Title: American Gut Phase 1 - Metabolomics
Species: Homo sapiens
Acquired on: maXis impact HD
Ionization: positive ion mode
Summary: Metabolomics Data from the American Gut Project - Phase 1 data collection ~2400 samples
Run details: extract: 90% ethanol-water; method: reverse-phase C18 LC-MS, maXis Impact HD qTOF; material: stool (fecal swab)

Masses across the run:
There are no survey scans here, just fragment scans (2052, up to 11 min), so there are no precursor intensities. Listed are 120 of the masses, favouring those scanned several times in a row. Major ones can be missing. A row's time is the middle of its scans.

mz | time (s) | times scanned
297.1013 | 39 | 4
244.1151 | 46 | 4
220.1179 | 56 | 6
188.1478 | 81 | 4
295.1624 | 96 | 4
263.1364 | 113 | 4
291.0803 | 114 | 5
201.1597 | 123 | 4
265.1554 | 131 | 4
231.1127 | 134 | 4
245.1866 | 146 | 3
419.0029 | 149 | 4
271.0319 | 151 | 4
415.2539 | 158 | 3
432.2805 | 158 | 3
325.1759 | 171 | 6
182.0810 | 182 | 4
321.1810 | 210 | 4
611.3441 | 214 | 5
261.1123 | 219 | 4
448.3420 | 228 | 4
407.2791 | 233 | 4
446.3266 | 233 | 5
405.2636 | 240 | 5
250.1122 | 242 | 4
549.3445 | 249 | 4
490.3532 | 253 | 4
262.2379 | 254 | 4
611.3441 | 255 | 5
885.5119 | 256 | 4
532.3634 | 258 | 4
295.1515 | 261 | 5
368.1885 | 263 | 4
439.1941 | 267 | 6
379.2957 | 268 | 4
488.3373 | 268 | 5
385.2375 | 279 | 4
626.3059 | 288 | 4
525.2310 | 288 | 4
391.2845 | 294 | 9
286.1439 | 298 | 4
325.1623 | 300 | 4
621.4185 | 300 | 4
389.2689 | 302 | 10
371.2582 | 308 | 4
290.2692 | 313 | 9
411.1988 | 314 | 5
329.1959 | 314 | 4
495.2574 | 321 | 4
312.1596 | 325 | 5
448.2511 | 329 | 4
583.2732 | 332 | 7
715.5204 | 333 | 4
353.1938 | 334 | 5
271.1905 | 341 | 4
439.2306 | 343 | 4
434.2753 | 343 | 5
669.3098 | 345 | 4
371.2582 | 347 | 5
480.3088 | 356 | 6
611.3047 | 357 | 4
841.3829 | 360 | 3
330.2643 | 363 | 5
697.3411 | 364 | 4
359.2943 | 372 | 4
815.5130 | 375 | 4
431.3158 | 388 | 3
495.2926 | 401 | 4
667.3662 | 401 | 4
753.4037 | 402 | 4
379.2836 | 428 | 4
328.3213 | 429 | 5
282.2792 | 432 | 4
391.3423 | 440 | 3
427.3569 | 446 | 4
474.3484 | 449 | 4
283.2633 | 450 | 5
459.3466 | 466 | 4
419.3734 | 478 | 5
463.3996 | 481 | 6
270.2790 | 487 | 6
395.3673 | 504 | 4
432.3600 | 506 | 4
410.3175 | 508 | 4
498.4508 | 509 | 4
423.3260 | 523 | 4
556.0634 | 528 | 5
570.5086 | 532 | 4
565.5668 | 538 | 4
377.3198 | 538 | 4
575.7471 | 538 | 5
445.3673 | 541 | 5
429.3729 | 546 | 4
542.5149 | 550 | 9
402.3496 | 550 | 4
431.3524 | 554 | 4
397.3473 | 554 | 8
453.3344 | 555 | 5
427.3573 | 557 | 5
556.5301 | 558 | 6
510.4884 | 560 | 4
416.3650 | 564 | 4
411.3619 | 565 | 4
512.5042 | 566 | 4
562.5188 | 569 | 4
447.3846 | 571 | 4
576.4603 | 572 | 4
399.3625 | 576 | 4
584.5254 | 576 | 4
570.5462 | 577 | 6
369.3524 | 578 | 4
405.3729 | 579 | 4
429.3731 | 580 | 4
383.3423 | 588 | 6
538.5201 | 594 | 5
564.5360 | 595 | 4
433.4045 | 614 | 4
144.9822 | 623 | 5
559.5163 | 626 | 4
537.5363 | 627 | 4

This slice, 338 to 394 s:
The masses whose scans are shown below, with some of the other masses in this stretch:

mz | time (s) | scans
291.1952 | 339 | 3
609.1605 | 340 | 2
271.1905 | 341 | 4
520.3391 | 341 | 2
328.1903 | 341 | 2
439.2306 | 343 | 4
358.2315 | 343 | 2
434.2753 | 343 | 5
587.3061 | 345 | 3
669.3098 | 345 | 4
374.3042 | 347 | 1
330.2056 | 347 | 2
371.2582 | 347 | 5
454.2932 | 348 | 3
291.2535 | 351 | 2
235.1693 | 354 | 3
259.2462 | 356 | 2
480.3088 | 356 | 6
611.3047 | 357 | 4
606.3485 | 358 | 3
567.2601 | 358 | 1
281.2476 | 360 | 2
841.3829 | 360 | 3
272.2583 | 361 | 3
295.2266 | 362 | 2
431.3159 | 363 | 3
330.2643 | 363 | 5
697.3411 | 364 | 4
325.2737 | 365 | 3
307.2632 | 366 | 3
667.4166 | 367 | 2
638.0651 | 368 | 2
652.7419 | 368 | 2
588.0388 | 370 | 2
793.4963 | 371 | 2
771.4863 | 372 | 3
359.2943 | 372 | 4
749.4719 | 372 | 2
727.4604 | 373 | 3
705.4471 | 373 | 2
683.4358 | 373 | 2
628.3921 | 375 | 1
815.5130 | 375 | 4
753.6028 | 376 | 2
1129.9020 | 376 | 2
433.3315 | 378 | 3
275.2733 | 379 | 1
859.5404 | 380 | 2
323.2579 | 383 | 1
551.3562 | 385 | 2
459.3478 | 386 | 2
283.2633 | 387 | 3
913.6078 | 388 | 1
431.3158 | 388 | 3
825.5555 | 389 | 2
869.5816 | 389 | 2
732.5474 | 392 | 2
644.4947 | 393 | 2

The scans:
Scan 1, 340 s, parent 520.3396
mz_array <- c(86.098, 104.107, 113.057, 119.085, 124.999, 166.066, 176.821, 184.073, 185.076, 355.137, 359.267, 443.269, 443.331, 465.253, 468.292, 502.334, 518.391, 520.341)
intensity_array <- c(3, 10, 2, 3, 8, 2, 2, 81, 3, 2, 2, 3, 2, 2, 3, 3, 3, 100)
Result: LPC 18:2, C26H50NO7P, [M+H]+; lysophosphatidylcholine by its class-specific fragments.
Peak assignments: 104.107: C5H14NO+ | 124.999: C2H6O4P+ | 184.073: C5H15NO4P+ | 520.341: precursor

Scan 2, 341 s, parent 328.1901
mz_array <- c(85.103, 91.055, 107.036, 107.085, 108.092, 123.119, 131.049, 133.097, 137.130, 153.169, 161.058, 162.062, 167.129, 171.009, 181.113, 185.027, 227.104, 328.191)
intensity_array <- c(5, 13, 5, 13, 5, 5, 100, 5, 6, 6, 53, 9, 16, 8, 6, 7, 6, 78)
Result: Tentative composition C20H26NO3+. Estimated probability 0.66.
Peak assignments: 91.055: C7H7+ | 107.085: C8H11+ | 131.049: C9H7O+ | 161.058: C10H9O2+ | 328.191: precursor

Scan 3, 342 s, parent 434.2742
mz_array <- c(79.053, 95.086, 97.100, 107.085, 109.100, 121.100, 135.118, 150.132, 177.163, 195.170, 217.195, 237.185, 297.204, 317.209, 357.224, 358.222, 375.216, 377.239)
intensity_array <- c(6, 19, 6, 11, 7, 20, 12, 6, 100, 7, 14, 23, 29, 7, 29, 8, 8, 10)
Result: C21H40NO8+; most likely C21H36O8 as [M+NH4]+. No structure assigned. Estimated probability 0.93. Class: Carboxylic acids and derivatives.
Candidates for C21H36O8 [M+NH4]+, with the chance of each: [7-acetyloxy-4,4-bis(3-acetyloxypropyl)heptyl] acetate, CC(=O)OCCCC(CCCOC(C)=O)(CCCOC(C)=O)CCCOC(C)=O 0.15 | [(2S,3S,4R)-2,3,4-triacetyloxytridecyl] acetate, CCCCCCCCCC(OC(C)=O)C(OC(C)=O)C(COC(C)=O)OC(C)=O 0.11 | something else 0.74
Peak assignments: 79.053: C6H7+ | 95.086: C7H11+ | 97.100: C7H13+ | 107.085: C8H11+ | 109.100: C8H13+ | 177.163: C13H21+ | 217.195: C16H25+ | 237.185: C15H25O2+ | 317.209: C20H29O3+ | 358.222: C18H32NO6+

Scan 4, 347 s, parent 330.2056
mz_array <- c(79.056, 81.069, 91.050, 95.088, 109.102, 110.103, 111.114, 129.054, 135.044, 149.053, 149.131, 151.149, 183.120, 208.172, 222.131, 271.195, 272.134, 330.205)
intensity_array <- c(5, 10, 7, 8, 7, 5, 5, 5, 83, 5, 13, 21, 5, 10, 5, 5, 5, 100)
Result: Ion formula C20H28NO3+; adduct and structure open. A better scan would help confirm this. Estimated probability 0.93.
Peak assignments: 81.069: C6H9+ | 109.102: C8H13+ | 129.054: C6H9O3+ | 135.044: C8H7O2+ | 151.149: C11H19+ | 330.205: precursor

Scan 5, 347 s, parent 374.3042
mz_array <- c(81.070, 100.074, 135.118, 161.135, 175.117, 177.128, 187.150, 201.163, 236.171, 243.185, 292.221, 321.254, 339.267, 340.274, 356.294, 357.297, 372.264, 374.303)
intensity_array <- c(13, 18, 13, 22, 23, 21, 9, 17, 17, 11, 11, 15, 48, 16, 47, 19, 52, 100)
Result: Ion formula C24H40NO2+; adduct and structure open. A better scan would help confirm this.

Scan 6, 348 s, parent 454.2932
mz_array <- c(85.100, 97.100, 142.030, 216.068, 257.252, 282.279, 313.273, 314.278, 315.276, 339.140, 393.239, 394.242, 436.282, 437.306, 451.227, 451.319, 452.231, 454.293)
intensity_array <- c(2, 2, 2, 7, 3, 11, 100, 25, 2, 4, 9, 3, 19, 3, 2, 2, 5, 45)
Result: lysophosphatidylethanolamine; LPE 16:0; C21H44NO7P; [M+H]+.
Peak assignments: 282.279: C18H36NO+ | 313.273: C19H37O3+ | 393.239: C19H38O6P+ | 436.282: C21H43NO6P+ | 454.293: precursor

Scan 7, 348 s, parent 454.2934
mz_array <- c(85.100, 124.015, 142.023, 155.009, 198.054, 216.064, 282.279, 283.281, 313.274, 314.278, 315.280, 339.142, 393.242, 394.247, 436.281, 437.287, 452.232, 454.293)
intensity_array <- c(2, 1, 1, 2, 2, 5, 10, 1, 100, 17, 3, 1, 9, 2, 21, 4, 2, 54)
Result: [M+H]+ of LPE 16:0, C21H44NO7P (rule-based lipid annotation). The spectrum gives chain length, not branching or attachment site.
Peak assignments: 436.281: C21H43NO6P+ | 454.293: precursor

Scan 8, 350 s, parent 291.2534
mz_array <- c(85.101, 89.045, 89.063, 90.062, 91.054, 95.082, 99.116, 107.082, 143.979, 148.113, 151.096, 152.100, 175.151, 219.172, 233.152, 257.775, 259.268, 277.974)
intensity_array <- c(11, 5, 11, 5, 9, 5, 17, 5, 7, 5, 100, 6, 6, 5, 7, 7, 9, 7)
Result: C16H35O4+; most likely C16H34O4 as [M+H]+. No structure assigned. Estimated probability 0.91.
Candidates for C16H34O4 [M+H]+, with the chance of each: 2-[2-(2-decoxyethoxy)ethoxy]ethanol, CCCCCCCCCCOCCOCCOCCO 0.44 | something else 0.56
Peak assignments: 85.101: C6H13+ | 91.054: C7H7+ | 99.116: C7H15+ | 151.096: C6H15O4+

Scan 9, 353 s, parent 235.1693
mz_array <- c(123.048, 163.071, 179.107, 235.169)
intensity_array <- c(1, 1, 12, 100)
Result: C15H23O2+; most likely C15H22O2 as [M+H]+. No structure assigned. Estimated probability 0.94.
Candidates for C15H22O2 [M+H]+, with the chance of each: 3,5-Ditert-butyl-4-hydroxybenzaldehyde, CC(C)(C)c1cc(C=O)cc(C(C)(C)C)c1O 0.30 | something else 0.70
Peak assignments: 179.107: C11H15O2+ | 235.169: precursor

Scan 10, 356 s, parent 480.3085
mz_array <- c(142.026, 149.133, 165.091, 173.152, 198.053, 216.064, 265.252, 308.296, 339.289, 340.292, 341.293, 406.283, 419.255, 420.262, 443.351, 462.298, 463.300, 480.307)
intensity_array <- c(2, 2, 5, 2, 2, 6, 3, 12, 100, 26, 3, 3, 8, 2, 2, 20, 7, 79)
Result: lysophosphatidylethanolamine; LPE 18:1; C23H46NO7P; [M+H]+.
Peak assignments: 165.091: C10H13O2+ | 339.289: C21H39O3+ | 419.255: C21H40O6P+ | 462.298: C23H45NO6P+ | 480.307: precursor

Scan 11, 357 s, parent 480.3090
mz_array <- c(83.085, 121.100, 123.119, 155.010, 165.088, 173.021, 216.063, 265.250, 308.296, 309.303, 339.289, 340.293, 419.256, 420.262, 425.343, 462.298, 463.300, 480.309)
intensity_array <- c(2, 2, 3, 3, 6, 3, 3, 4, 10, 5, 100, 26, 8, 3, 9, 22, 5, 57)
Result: Fragments are those of a lysophosphatidylethanolamine. Mass fits LPE 18:1, C23H46NO7P, as [M+H]+. Double-bond position and branching are not determined.
Peak assignments: 339.289: C21H39O3+ | 462.298: C23H45NO6P+ | 480.309: precursor

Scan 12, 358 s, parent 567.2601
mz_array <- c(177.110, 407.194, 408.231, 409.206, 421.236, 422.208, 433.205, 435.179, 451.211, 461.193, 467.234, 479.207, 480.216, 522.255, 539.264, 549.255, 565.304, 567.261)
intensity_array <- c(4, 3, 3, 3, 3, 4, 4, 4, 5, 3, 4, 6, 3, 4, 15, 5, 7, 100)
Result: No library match. No confident formula. Neutral losses: CO to 539.264.

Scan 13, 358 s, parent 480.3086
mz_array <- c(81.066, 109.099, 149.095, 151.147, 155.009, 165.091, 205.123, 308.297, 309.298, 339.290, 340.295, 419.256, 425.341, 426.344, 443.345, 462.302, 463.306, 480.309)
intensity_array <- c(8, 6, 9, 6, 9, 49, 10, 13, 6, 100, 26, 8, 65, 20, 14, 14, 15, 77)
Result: Lipid: LPE 18:1 (C23H46NO7P, [M+H]+).
Peak assignments: 151.147: C11H19+ | 165.091: C10H13O2+ | 419.256: C21H40O6P+ | 480.309: precursor

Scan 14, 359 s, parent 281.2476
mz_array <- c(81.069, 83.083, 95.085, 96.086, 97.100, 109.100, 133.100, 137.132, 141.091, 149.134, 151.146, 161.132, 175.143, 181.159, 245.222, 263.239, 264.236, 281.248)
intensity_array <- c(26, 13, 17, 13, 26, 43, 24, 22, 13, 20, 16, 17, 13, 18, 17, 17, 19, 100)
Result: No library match. No confident formula. Fragments with one fitting formula: 137.132 C10H17+, 95.085 C7H11+.

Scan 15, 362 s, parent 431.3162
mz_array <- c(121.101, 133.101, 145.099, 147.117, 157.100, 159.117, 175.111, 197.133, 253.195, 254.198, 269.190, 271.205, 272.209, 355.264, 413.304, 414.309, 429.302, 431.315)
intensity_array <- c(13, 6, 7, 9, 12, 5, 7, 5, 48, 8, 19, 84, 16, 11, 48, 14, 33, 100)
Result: C27H43O4+; most likely C27H42O4 as [M+H]+. No structure assigned. Estimated probability 0.95. Class: Steroids and steroid derivatives.
Peak assignments: 121.101: C9H13+ | 133.101: C10H13+ | 147.117: C11H15+ | 157.100: C12H13+ | 159.117: C12H15+ | 175.111: C12H15O+ | 197.133: C15H17+ | 253.195: C19H25+ | 269.190: C19H25O+ | 271.205: C19H27O+ | 413.304: C27H41O3+ | 431.315: precursor

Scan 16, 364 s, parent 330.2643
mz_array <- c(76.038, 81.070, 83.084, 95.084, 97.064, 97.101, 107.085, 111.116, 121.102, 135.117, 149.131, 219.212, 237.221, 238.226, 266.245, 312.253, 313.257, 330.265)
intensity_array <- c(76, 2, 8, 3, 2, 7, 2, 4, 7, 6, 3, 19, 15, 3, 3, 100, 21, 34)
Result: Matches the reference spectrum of 3-hydroxyhexadecanoyl glycine. Formula C18H35NO4, ion [M+H]+, structure CCCCCCCCCCCCCC(O)CC(=O)NCC(=O)O. Branching and double-bond position are not determined by this spectrum.
Peak assignments: 76.038: C2H6NO2+ | 81.070: C6H9+ | 83.084: C6H11+ | 97.064: C6H9O+ | 97.101: C7H13+ | 107.085: C8H11+ | 111.116: C8H15+ | 237.221: C16H29O+ | 312.253: C18H34NO3+ | 330.265: precursor

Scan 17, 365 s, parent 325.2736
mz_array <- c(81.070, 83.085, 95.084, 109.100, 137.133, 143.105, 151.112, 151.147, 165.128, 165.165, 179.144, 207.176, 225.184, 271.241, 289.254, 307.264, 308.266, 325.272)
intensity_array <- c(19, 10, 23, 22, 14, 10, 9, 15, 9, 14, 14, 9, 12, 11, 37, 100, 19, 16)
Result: Ion formula C20H37O3+; adduct and structure open. A better scan would help confirm this.

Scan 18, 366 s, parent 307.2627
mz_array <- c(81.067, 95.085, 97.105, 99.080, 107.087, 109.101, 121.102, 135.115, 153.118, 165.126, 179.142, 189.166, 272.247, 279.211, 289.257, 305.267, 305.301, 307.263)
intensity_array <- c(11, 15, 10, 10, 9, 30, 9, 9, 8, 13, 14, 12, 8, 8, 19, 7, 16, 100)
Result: Ion formula C20H35O2+; adduct and structure open.

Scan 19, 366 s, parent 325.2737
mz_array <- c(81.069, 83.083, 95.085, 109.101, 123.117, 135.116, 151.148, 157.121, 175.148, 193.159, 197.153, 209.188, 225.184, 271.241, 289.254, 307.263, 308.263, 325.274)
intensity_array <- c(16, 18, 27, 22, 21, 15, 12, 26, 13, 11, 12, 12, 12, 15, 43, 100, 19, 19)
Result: Ion formula C20H37O3+; adduct and structure open. Estimated probability 1.00.
Peak assignments: 81.069: C6H9+ | 95.085: C7H11+ | 109.101: C8H13+ | 123.117: C9H15+ | 135.116: C10H15+ | 151.148: C11H19+ | 157.121: C9H17O2+ | 175.148: C13H19+ | 193.159: C13H21O+ | 197.153: C12H21O2+ | 225.184: C14H25O2+ | 271.241: C20H31+ | 307.263: C20H35O2+ | 325.274: precursor

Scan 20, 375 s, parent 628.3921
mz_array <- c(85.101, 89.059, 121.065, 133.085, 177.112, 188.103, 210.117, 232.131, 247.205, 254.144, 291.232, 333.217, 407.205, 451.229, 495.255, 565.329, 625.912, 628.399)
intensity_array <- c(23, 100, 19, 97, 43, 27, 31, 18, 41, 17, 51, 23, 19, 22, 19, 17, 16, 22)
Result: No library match. No confident formula. Fragments with one fitting formula: 121.065 C8H9O+, 85.101 C6H13+.

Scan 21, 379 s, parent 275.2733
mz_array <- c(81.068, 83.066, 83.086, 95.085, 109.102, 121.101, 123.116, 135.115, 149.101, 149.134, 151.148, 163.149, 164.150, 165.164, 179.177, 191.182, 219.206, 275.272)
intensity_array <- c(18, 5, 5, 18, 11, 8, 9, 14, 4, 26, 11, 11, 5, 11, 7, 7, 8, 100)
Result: Ion formula C20H35+; adduct and structure open. This ion alone may not settle the call.

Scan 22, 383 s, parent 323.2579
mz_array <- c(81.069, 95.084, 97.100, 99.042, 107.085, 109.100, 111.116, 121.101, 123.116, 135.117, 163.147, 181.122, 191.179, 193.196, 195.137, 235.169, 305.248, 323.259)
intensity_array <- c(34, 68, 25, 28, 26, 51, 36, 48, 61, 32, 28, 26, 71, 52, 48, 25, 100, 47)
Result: C20H35O3+; most likely C20H34O3 as [M+H]+. No structure assigned. Estimated probability 0.81.
Peak assignments: 81.069: C6H9+ | 107.085: C8H11+ | 109.100: C8H13+ | 111.116: C8H15+ | 121.101: C9H13+ | 123.116: C9H15+ | 135.117: C10H15+ | 163.147: C12H19+ | 181.122: C11H17O2+ | 191.179: C14H23+ | 195.137: C12H19O2+ | 235.169: C15H23O2+ | 323.259: precursor

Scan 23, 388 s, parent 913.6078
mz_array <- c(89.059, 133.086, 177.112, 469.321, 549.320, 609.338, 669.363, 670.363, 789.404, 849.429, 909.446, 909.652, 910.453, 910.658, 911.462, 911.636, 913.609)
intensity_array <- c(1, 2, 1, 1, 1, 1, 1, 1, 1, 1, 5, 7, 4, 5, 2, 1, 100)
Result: Tentative composition C44H90NaO17+. This ion alone may not settle the call.

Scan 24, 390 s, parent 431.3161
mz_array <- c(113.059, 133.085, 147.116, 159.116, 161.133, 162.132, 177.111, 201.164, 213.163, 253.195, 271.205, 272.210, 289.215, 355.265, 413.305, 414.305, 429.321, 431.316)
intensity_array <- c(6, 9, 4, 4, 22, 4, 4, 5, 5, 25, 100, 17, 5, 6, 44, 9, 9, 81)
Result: C27H43O4+; most likely C27H42O4 as [M+H]+. No structure assigned. Estimated probability 0.97. Class: Steroids and steroid derivatives.
Peak assignments: 113.059: C6H9O2+ | 147.116: C11H15+ | 159.116: C12H15+ | 161.133: C12H17+ | 201.164: C15H21+ | 213.163: C16H21+ | 253.195: C19H25+ | 271.205: C19H27O+ | 289.215: C19H29O2+ | 431.316: precursor

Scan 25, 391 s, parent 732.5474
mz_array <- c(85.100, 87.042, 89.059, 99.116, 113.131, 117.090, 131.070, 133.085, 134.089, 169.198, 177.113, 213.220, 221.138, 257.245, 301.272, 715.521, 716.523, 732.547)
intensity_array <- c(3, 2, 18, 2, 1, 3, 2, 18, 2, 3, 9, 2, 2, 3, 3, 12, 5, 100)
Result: C36H78NO13+; most likely C36H74O13 as [M+NH4]+. No structure assigned. Estimated probability 0.97. Class: Organooxygen compounds.
Candidates for C36H74O13 [M+NH4]+, with the chance of each: CCCCCCCCCCCCOCCOCCOCCOCCOCCOCCOCCOCCOCCOCCOCCOCCO 0.42 | something else 0.58
Peak assignments: 85.100: C6H13+ | 89.059: C4H9O2+ | 99.116: C7H15+ | 113.131: C8H17+ | 117.090: C6H13O2+ | 131.070: C6H11O3+ | 133.085: C6H13O3+ | 213.220: C14H29O+ | 221.138: C10H21O5+ | 301.272: C18H37O3+ | 732.547: precursor

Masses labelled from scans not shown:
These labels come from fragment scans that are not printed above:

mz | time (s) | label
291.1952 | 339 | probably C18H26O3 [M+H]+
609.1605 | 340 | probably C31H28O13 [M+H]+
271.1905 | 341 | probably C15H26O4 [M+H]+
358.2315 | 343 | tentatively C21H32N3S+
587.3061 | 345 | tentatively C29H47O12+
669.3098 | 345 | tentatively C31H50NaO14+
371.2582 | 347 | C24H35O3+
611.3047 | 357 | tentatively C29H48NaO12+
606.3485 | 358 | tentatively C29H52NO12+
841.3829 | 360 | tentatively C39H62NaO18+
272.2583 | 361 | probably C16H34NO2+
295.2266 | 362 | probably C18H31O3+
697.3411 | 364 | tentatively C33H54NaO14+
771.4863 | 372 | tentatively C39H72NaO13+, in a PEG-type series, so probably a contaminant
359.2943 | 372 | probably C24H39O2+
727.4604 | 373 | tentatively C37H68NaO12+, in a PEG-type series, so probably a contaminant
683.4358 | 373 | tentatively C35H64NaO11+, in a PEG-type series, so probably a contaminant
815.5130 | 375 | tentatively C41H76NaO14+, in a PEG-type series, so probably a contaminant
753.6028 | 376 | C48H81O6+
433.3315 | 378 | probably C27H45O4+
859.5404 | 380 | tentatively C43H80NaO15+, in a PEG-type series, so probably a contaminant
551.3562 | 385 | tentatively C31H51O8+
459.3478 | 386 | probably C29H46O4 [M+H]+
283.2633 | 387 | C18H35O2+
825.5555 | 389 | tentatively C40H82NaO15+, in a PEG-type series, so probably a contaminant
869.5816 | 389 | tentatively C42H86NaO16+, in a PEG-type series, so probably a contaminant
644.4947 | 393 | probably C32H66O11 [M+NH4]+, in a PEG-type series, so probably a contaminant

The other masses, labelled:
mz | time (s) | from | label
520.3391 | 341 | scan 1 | LPC 18:2, C26H50NO7P [M+H]+
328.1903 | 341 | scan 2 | tentatively C20H26NO3+
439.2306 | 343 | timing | probably [M+Na]+ of the molecule that gives 434.2753 (C21H36O8)
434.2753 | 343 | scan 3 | probably C21H36O8 [M+NH4]+
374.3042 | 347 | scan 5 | probably C24H40NO2+
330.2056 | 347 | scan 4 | probably C20H28NO3+
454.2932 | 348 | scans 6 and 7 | LPE 16:0, C21H44NO7P [M+H]+
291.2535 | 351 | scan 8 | probably C16H34O4 [M+H]+
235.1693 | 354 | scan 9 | probably C15H22O2 [M+H]+
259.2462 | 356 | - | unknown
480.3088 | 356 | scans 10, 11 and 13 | LPE 18:1, C23H46NO7P [M+H]+
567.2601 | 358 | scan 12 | unknown
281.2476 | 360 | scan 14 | unknown
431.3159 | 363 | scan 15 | probably C27H42O4 [M+H]+
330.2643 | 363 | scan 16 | putatively 3-hydroxyhexadecanoyl glycine or an isomer, C18H35NO4 [M+H]+
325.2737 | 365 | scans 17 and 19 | probably C20H37O3+
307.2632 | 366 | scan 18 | probably C20H35O2+
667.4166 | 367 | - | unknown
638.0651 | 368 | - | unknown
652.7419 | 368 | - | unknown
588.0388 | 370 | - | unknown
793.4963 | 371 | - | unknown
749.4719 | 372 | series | likely a PEG-type polymer or detergent, one of a series with steps of C2H4O
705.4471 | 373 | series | likely a PEG-type polymer or detergent, one of a series with steps of C2H4O
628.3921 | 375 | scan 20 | unknown
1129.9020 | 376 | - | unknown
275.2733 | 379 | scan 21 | probably C20H35+
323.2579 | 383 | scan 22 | probably C20H34O3 [M+H]+
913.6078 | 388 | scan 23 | tentatively C44H90NaO17+, in a PEG-type series, so probably a contaminant
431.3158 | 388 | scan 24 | probably C27H42O4 [M+H]+
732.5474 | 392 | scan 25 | probably C36H74O13 [M+NH4]+, in a PEG-type series, so probably a contaminant

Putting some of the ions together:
- At 343 s, 2 masses probably come from one molecule, C21H36O8: 434.2753 [M+NH4]+ and 439.2306 [M+Na]+.